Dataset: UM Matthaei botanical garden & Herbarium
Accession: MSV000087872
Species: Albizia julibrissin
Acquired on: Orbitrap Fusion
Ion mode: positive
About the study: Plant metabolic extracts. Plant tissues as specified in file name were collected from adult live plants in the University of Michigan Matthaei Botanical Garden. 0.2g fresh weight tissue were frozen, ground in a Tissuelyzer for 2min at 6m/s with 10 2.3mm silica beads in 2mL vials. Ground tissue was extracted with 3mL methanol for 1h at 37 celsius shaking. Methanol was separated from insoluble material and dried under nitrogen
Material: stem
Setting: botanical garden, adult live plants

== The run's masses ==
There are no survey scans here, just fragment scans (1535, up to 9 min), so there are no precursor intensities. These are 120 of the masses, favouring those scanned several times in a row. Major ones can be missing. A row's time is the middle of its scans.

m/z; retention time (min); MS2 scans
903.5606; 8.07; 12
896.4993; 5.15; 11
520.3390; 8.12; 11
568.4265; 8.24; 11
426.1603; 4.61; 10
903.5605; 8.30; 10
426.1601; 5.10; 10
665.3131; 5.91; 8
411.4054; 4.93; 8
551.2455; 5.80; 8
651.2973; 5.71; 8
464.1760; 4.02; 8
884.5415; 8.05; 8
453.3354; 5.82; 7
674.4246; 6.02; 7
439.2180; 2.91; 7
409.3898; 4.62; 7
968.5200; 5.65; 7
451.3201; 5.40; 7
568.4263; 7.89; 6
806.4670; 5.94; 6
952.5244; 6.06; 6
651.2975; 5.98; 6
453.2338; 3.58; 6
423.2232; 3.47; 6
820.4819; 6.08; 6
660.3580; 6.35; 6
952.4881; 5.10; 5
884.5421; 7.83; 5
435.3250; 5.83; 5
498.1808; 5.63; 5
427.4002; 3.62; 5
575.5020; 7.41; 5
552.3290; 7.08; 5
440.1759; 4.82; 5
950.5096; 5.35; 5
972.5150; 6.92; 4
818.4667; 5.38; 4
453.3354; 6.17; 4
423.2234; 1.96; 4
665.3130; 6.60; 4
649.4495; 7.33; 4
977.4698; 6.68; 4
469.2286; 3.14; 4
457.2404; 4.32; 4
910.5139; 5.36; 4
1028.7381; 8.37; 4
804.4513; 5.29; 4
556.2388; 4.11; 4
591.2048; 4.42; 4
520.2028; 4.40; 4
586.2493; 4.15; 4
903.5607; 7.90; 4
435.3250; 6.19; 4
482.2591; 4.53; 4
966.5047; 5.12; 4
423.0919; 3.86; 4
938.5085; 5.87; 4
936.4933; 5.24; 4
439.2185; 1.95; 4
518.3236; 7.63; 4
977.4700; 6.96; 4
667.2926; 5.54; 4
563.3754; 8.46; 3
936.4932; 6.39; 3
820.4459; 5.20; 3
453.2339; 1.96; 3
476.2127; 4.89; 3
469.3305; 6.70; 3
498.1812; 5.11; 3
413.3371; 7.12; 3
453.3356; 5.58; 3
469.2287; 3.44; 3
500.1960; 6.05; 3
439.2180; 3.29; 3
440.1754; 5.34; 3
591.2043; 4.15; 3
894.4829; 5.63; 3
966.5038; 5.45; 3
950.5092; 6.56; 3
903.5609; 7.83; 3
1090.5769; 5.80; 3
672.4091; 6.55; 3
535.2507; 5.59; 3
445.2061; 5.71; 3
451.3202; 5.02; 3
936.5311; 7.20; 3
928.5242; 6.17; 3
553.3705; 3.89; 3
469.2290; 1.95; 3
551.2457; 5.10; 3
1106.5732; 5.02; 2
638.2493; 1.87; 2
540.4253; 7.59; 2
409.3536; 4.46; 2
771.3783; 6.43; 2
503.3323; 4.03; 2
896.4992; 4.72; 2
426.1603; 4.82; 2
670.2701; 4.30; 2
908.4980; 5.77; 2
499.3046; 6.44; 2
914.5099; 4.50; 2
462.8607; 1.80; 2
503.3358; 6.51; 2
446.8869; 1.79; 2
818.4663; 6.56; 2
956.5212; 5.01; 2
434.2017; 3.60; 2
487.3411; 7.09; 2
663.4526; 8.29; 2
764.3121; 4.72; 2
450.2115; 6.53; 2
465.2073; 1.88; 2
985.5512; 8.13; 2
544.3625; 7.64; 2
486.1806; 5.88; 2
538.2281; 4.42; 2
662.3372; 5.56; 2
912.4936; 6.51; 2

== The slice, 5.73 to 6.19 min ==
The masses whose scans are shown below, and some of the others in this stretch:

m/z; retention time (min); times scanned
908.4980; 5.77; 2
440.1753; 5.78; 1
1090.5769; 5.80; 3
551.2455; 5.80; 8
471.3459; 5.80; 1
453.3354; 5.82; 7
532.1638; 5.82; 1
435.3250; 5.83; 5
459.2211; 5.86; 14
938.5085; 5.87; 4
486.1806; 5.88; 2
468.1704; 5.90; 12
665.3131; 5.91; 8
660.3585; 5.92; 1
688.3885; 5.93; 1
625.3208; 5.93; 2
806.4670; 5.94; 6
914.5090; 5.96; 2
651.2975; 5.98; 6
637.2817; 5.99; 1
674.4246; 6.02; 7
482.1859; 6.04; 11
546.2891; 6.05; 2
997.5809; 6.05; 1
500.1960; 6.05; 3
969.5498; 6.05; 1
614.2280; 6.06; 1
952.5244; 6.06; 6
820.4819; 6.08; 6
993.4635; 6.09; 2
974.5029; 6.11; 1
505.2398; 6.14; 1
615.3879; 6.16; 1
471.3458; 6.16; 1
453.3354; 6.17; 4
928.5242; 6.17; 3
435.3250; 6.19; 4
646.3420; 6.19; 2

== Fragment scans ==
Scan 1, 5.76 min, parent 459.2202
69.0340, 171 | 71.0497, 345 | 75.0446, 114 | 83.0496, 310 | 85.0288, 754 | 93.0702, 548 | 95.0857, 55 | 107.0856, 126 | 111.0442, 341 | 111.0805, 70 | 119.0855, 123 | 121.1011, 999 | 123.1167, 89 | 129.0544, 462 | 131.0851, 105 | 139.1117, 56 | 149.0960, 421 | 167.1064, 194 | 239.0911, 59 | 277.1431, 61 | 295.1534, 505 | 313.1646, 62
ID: Best ion formula, uncertain: C22H35O10+. This scan alone may not settle the call. Estimated probability 0.81.

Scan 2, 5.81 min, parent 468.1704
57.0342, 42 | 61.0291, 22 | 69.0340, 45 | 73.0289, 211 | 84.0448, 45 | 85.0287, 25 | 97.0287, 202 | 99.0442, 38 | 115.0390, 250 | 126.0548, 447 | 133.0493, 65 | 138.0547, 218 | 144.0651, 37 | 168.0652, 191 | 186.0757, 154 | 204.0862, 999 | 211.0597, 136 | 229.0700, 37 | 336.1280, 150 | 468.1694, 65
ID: Fragment formulas: 204.0862 C8H14NO5+, 126.0548 C6H8NO2+. The ion is C18H30NO13+. Estimated probability 0.97.

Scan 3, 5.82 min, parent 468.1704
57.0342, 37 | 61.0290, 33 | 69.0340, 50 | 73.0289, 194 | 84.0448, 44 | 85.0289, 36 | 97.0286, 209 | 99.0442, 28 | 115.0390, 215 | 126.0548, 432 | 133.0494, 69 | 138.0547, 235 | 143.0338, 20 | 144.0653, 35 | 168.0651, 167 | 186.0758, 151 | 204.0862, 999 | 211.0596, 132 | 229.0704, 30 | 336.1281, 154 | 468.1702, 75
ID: Fragment formulas: 204.0862 C8H14NO5+, 126.0548 C6H8NO2+. The ion is C18H30NO13+. Estimated probability 0.97. Class: Organooxygen compounds.

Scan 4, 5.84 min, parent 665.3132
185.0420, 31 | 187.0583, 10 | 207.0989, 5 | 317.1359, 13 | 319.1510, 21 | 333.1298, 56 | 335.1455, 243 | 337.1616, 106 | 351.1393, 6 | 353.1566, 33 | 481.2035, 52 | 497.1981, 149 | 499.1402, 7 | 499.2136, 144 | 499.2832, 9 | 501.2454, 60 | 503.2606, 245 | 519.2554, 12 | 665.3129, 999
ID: Fragments: 503.2606 C26H40NaO8+, 497.1981 C22H34NaO11+, 335.1455 C16H24NaO6+. Likely formula C32H50O13 ([M+Na]+, ion C32H50NaO13+). Estimated probability 0.98.

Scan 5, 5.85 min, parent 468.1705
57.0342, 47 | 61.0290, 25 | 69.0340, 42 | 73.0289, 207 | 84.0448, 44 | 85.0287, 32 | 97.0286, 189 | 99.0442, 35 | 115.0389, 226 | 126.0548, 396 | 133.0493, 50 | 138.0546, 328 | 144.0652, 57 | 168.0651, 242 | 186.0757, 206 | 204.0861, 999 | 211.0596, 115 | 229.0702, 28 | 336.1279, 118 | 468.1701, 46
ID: The ion is C18H30NO13+. Estimated probability 0.97.

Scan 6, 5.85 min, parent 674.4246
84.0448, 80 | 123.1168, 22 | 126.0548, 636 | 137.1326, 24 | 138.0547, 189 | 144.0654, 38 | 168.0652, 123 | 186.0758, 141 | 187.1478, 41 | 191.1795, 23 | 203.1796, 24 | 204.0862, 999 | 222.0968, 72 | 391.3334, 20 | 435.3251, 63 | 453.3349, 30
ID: Peaks explained: 204.0862 C8H14NO5+, 138.0547 C7H8NO2+, 126.0548 C6H8NO2+. Likely formula C38H59NO9 ([M+H]+, ion C38H60NO9+). Estimated probability 0.95.
Possible structures for C38H59NO9 [M+H]+ (probability): CC(=O)NC1C(OC2CCC3(C)C(CCC4(C)C3CC=C3C5CC(C)(C)C6CC5(C(=O)O6)C(O)CC34C)C2(C)C)OC(CO)C(O)C1O: 0.48 | none of these: 0.52

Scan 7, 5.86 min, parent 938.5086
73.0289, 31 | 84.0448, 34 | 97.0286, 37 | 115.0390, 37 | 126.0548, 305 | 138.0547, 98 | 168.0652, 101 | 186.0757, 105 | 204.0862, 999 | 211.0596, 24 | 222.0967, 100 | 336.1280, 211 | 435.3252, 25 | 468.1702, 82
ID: Peaks explained: 336.1280 C13H22NO9+, 204.0862 C8H14NO5+, 186.0757 C8H12NO4+, 126.0548 C6H8NO2+. Tentatively CC(=O)NC1C(OC2CCC3(C)C(CCC4(C)C3CC=C3C5CC(C)(C)C6CC5(C(=O)O6)C(O)CC34C)C2(C)C)OC(COC2OCC(O)C(O)C2OC2OCC(O)C(O)C2O)C(O)C1O or a related isomer (C48H75NO17, [M+H]+). Estimated probability 0.53.
Possible structures for C48H75NO17 [M+H]+ (probability): CC(=O)NC1C(OC2CCC3(C)C(CCC4(C)C3CC=C3C5CC(C)(C)C6CC5(C(=O)O6)C(O)CC34C)C2(C)C)OC(COC2OCC(O)C(O)C2OC2OCC(O)C(O)C2O)C(O)C1O: 0.29 | none of these: 0.71

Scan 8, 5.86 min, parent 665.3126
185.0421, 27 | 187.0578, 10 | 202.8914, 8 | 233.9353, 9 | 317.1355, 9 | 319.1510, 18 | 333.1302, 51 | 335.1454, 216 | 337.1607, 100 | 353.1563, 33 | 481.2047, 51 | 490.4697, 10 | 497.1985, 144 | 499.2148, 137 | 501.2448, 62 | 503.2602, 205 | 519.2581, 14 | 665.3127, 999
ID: Assigned ions: 503.2602 C26H40NaO8+, 335.1454 C16H24NaO6+. Likely formula C32H50O13 ([M+Na]+, ion C32H50NaO13+). Estimated probability 0.98.

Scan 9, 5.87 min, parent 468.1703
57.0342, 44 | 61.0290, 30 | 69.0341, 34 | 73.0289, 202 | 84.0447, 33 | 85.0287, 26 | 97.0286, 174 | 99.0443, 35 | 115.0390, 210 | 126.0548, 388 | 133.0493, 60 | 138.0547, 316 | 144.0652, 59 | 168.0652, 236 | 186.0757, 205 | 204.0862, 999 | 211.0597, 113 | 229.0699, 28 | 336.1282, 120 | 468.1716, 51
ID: The ion is C18H30NO13+. Estimated probability 0.97.
Possible structures for C18H31NO14 [M+H-H2O]+ (probability): CC(=O)NC1C(O)OC(COC2OCC(O)C(O)C2OC2OCC(O)C(O)C2O)C(O)C1O: 0.27 | CC(=O)NC1C(O)OC(COC2OCC(OC3OCC(O)C(O)C3O)C(O)C2O)C(O)C1O (in silico): 0.03 | none of these: 0.70

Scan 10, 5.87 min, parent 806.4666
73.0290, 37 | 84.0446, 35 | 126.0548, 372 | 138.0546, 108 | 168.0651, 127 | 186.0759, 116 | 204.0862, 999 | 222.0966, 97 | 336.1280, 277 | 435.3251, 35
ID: Fragments: 336.1280 C13H22NO9+, 204.0862 C8H14NO5+, 186.0759 C8H12NO4+, 168.0651 C8H10NO3+, 138.0546 C7H8NO2+, 126.0548 C6H8NO2+. Likely formula C43H67NO13 ([M+H]+, ion C43H68NO13+). Estimated probability 0.95.

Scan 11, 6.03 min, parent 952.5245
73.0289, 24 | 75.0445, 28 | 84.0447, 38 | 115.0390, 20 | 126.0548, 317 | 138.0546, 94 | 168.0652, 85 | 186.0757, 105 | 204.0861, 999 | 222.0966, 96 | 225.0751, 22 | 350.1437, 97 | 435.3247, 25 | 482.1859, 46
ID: Assigned ions: 204.0861 C8H14NO5+, 186.0757 C8H12NO4+, 126.0548 C6H8NO2+. Tentatively porsapogenin 7, CC(=O)NC1C(OC2CCC3(C)C(CCC4(C)C3CC=C3C5CC(C)(C)C6CC5(C(=O)O6)C(O)CC34C)C2(C)C)OC(COC2OC(C)C(O)C(O)C2OC2OCC(O)C(O)C2O)C(O)C1O or a related isomer (C49H77NO17, [M+H]+). Estimated probability 0.51.

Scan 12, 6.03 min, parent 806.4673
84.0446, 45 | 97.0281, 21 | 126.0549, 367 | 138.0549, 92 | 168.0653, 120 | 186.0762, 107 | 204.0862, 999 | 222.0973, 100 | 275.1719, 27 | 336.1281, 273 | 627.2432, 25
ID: Assigned ions: 336.1281 C13H22NO9+, 204.0862 C8H14NO5+, 168.0653 C8H10NO3+, 126.0549 C6H8NO2+. The ion is C43H68NO13+. Estimated probability 0.96.

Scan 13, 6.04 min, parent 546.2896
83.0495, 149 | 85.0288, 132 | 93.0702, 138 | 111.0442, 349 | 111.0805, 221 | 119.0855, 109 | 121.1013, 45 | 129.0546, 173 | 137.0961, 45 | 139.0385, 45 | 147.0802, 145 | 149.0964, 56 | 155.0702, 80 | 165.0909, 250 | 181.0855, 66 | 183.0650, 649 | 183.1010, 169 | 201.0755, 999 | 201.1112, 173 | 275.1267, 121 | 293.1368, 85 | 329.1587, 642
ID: Likely formula C26H40O11 ([M+NH4]+, ion C26H44NO11+). Another ion of the same compound would help confirm this. Estimated probability 0.87.

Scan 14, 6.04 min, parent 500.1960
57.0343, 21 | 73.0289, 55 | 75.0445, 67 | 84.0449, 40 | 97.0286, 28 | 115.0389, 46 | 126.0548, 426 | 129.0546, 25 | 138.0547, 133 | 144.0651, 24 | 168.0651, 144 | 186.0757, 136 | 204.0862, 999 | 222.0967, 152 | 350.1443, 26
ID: Assigned ions: 222.0967 C8H16NO6+, 204.0862 C8H14NO5+, 186.0757 C8H12NO4+, 168.0651 C8H10NO3+, 138.0547 C7H8NO2+, 126.0548 C6H8NO2+. The ion is C19H34NO14+. Estimated probability 0.99.

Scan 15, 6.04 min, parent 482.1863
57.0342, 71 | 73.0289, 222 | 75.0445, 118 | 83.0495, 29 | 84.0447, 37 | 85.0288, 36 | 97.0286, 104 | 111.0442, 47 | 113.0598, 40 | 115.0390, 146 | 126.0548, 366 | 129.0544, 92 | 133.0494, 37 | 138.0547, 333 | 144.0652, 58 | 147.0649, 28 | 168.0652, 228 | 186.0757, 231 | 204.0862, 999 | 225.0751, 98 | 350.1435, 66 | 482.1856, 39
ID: Fragment formulas: 204.0862 C8H14NO5+, 138.0547 C7H8NO2+, 126.0548 C6H8NO2+. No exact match. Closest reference: Glycan Le-A Trisaccharide, CC(=O)NC1C(O)OC(CO)C(OC2OC(C)C(O)C(O)C2O)C1OC1OC(CO)C(O)C(O)C1O ([M+H-H2O]+ 512.1974), shifted by -30.0106 (-CH2O). (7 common, 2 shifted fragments) That gives C19H32NO13+. Treat the relationship as a lead only.

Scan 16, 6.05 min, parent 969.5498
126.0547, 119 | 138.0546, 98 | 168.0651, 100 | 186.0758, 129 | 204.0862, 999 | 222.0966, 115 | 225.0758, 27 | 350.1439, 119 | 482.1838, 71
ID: Comes out with scan 11, and together they fit one molecule, C49H77NO17, as [M+H]+ there and [M+NH4]+ here. So this ion is probably C49H81N2O17+.

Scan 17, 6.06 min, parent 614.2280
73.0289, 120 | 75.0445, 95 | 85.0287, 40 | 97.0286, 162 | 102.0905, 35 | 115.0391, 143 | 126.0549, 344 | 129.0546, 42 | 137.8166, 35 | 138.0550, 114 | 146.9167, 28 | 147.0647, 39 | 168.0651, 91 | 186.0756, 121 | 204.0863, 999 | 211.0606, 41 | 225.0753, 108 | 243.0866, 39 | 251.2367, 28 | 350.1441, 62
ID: Peaks explained: 204.0863 C8H14NO5+, 186.0756 C8H12NO4+, 126.0549 C6H8NO2+, 115.0391 C5H7O3+, 97.0286 C5H5O2+, 73.0289 C3H5O2+. Likely formula C24H39NO17 ([M+H]+, ion C24H40NO17+). Estimated probability 0.72.

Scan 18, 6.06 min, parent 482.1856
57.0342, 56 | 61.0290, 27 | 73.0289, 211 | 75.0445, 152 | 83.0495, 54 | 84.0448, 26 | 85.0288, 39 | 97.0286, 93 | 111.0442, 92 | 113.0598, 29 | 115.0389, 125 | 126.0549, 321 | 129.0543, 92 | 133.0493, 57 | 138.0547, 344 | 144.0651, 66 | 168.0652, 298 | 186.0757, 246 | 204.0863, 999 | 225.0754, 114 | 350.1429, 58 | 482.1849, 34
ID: Assigned product ions: 204.0863 C8H14NO5+, 168.0652 C8H10NO3+, 138.0547 C7H8NO2+, 126.0549 C6H8NO2+. Level 3: related to the [M+H-H2O]+ ion of Glycan Le-A Trisaccharide, CC(=O)NC1C(O)OC(CO)C(OC2OC(C)C(O)C(O)C2O)C1OC1OC(CO)C(O)C(O)C1O, with -CH2O (-30.0106 Da). (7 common, 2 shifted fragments) That gives C19H32NO13+. The formula is firmer than the structure.

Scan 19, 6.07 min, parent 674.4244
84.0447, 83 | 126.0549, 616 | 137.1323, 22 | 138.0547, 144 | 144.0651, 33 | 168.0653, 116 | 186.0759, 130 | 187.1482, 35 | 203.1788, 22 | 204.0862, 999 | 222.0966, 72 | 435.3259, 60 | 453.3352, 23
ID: Likely formula C38H59NO9 ([M+H]+, ion C38H60NO9+). Estimated probability 0.95.
Possible structures for C38H59NO9 [M+H]+ (probability): CC(=O)NC1C(OC2CCC3(C)C(CCC4(C)C3CC=C3C5CC(C)(C)C6CC5(C(=O)O6)C(O)CC34C)C2(C)C)OC(CO)C(O)C1O: 0.48 | none of these: 0.52

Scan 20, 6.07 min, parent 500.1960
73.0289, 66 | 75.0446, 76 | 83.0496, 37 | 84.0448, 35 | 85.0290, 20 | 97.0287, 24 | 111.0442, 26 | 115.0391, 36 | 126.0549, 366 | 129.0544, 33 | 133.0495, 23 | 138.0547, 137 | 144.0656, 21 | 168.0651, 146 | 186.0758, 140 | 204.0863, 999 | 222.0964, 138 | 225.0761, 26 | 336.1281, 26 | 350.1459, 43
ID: Assigned ions: 204.0863 C8H14NO5+, 186.0758 C8H12NO4+, 168.0651 C8H10NO3+, 126.0549 C6H8NO2+. Likely formula C19H33NO14 ([M+H]+, ion C19H34NO14+). Estimated probability 0.98.
Possible structures for C19H33NO14 [M+H]+ (probability): alpha-Arap-(1->3)-[alpha-Fucp-(1->4)]-GlcpNAc, CC(=O)NC1C(O)OC(CO)C(OC2OC(C)C(O)C(O)C2O)C1OC1OCC(O)C(O)C1O: 0.07 | CC(=O)NC1C(O)OC(CO)C(OC2OCC(O)C(O)C2O)C1OC1OC(C)C(O)C(O)C1O (in silico): 0.03 | none of these: 0.90

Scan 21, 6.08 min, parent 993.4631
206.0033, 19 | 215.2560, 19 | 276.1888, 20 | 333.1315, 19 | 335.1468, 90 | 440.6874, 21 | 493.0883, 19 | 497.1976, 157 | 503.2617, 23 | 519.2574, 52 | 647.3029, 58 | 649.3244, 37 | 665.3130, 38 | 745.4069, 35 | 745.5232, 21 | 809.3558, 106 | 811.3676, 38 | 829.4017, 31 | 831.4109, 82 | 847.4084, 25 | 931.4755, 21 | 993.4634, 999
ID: Mass differences fit C6H10O5 to 831.4109. Likely formula C48H74O20 ([M+Na]+, ion C48H74NaO20+). Another ion of the same compound would help confirm this. Estimated probability 0.76.

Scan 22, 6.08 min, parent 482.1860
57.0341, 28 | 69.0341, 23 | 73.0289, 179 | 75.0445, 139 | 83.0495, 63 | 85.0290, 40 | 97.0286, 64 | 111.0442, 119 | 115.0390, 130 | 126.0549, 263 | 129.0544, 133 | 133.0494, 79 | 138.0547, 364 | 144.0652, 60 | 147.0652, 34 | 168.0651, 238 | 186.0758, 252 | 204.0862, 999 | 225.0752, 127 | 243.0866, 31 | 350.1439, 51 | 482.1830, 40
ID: Assigned product ions: 204.0862 C8H14NO5+, 138.0547 C7H8NO2+, 126.0549 C6H8NO2+. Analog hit: Glycan Le-A Trisaccharide | CC(=O)NC1C(O)OC(CO)C(OC2OC(C)C(O)C(O)C2O)C1OC1OC(CO)C(O)C(O)C1O | [M+H-H2O]+ | delta -30.0106 | -CH2O. (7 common, 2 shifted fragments) That gives C19H32NO13+. Treat the relationship as a lead only.

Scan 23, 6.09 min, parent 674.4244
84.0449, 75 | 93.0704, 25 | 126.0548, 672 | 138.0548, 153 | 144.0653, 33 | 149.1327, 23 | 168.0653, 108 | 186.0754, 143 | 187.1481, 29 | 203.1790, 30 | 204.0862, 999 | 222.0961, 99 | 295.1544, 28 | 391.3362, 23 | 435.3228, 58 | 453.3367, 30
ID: Assigned product ions: 204.0862 C8H14NO5+, 138.0548 C7H8NO2+, 126.0548 C6H8NO2+. Likely formula C38H59NO9 ([M+H]+, ion C38H60NO9+). Estimated probability 0.95.
Possible structures for C38H59NO9 [M+H]+ (probability): CC(=O)NC1C(OC2CCC3(C)C(CCC4(C)C3CC=C3C5CC(C)(C)C6CC5(C(=O)O6)C(O)CC34C)C2(C)C)OC(CO)C(O)C1O: 0.48 | none of these: 0.52

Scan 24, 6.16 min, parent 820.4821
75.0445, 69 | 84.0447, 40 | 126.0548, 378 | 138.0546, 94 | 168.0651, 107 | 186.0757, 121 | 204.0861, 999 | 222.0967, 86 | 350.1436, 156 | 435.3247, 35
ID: Fragment formulas: 350.1436 C14H24NO9+, 204.0861 C8H14NO5+, 186.0757 C8H12NO4+, 126.0548 C6H8NO2+. Likely formula C44H69NO13 ([M+H]+, ion C44H70NO13+). Estimated probability 0.81.

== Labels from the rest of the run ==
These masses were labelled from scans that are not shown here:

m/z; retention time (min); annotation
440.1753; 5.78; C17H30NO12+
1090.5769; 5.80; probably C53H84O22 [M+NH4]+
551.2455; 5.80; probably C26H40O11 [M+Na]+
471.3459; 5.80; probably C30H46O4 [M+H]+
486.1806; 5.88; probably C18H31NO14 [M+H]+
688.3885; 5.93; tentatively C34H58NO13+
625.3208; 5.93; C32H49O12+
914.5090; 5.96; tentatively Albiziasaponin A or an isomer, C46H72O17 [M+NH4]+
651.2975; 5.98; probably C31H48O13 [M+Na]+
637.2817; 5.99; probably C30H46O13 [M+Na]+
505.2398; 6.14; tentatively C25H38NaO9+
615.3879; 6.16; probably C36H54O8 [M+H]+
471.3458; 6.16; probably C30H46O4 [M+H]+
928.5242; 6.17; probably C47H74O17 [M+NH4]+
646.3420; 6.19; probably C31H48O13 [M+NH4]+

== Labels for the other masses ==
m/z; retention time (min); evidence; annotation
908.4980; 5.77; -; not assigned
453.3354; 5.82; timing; probably [M+H-H2O]+ of the molecule that gives 471.3459 (C30H46O4)
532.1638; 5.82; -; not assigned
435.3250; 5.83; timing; probably [M+H-2H2O]+ of the molecule that gives 471.3459 (C30H46O4)
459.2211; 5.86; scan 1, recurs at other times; tentatively C22H35O10+ (perhaps background, or a peak's tail)
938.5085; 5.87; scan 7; tentatively CC(=O)NC1C(OC2CCC3(C)C(CCC4(C)C3CC=C3C5CC(C)(C)C6CC5(C(=O)O6)C(O)CC34C)C2(C)C)OC(COC2OCC(O)C(O)C2OC2OCC(O)C(O)C2O)C(O)C1O or an isomer, C48H75NO17 [M+H]+
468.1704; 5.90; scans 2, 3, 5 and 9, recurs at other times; C18H30NO13+ (perhaps background, or a peak's tail)
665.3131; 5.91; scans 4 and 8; probably C32H50O13 [M+Na]+
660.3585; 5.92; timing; probably [M+NH4]+ of the molecule that gives 665.3131 (C32H50O13)
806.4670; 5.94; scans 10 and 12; probably C43H67NO13 [M+H]+
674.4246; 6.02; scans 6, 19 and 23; probably C38H59NO9 [M+H]+
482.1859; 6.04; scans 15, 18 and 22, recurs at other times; C19H32NO13+ (perhaps background, or a peak's tail)
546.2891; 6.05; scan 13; probably C26H40O11 [M+NH4]+
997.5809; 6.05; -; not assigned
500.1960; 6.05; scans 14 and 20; probably C19H33NO14 [M+H]+
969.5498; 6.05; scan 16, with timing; probably [M+NH4]+ of the molecule that gives 952.5244 (tentatively porsapogenin 7 or an isomer)
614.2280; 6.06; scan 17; probably C24H39NO17 [M+H]+
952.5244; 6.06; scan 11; tentatively porsapogenin 7 or an isomer, C49H77NO17 [M+H]+
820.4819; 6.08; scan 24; probably C44H69NO13 [M+H]+
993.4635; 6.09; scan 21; probably C48H74O20 [M+Na]+
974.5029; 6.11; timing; probably [M+Na]+ of the molecule that gives 952.5244 (tentatively porsapogenin 7 or an isomer)
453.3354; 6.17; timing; probably [M+H-H2O]+ of the molecule that gives 471.3458 (C30H46O4)
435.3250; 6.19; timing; probably [M+H-2H2O]+ of the molecule that gives 471.3458 (C30H46O4)

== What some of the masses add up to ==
- At 5.80 min, 3 masses probably come from one molecule, C30H46O4: 471.3459 [M+H]+, 453.3354 [M+H-H2O]+ and 435.3250 [M+H-2H2O]+.
- At 5.91 min, 2 masses probably come from one molecule, C32H50O13: 665.3131 [M+Na]+ and 660.3585 [M+NH4]+.
- At 6.06 min, 3 masses probably come from one molecule, tentatively porsapogenin 7 or an isomer (C49H77NO17): 952.5244 [M+H]+, 974.5029 [M+Na]+ and 969.5498 [M+NH4]+.
- At 6.16 min, 3 masses probably come from one molecule, C30H46O4: 471.3458 [M+H]+, 453.3354 [M+H-H2O]+ and 435.3250 [M+H-2H2O]+.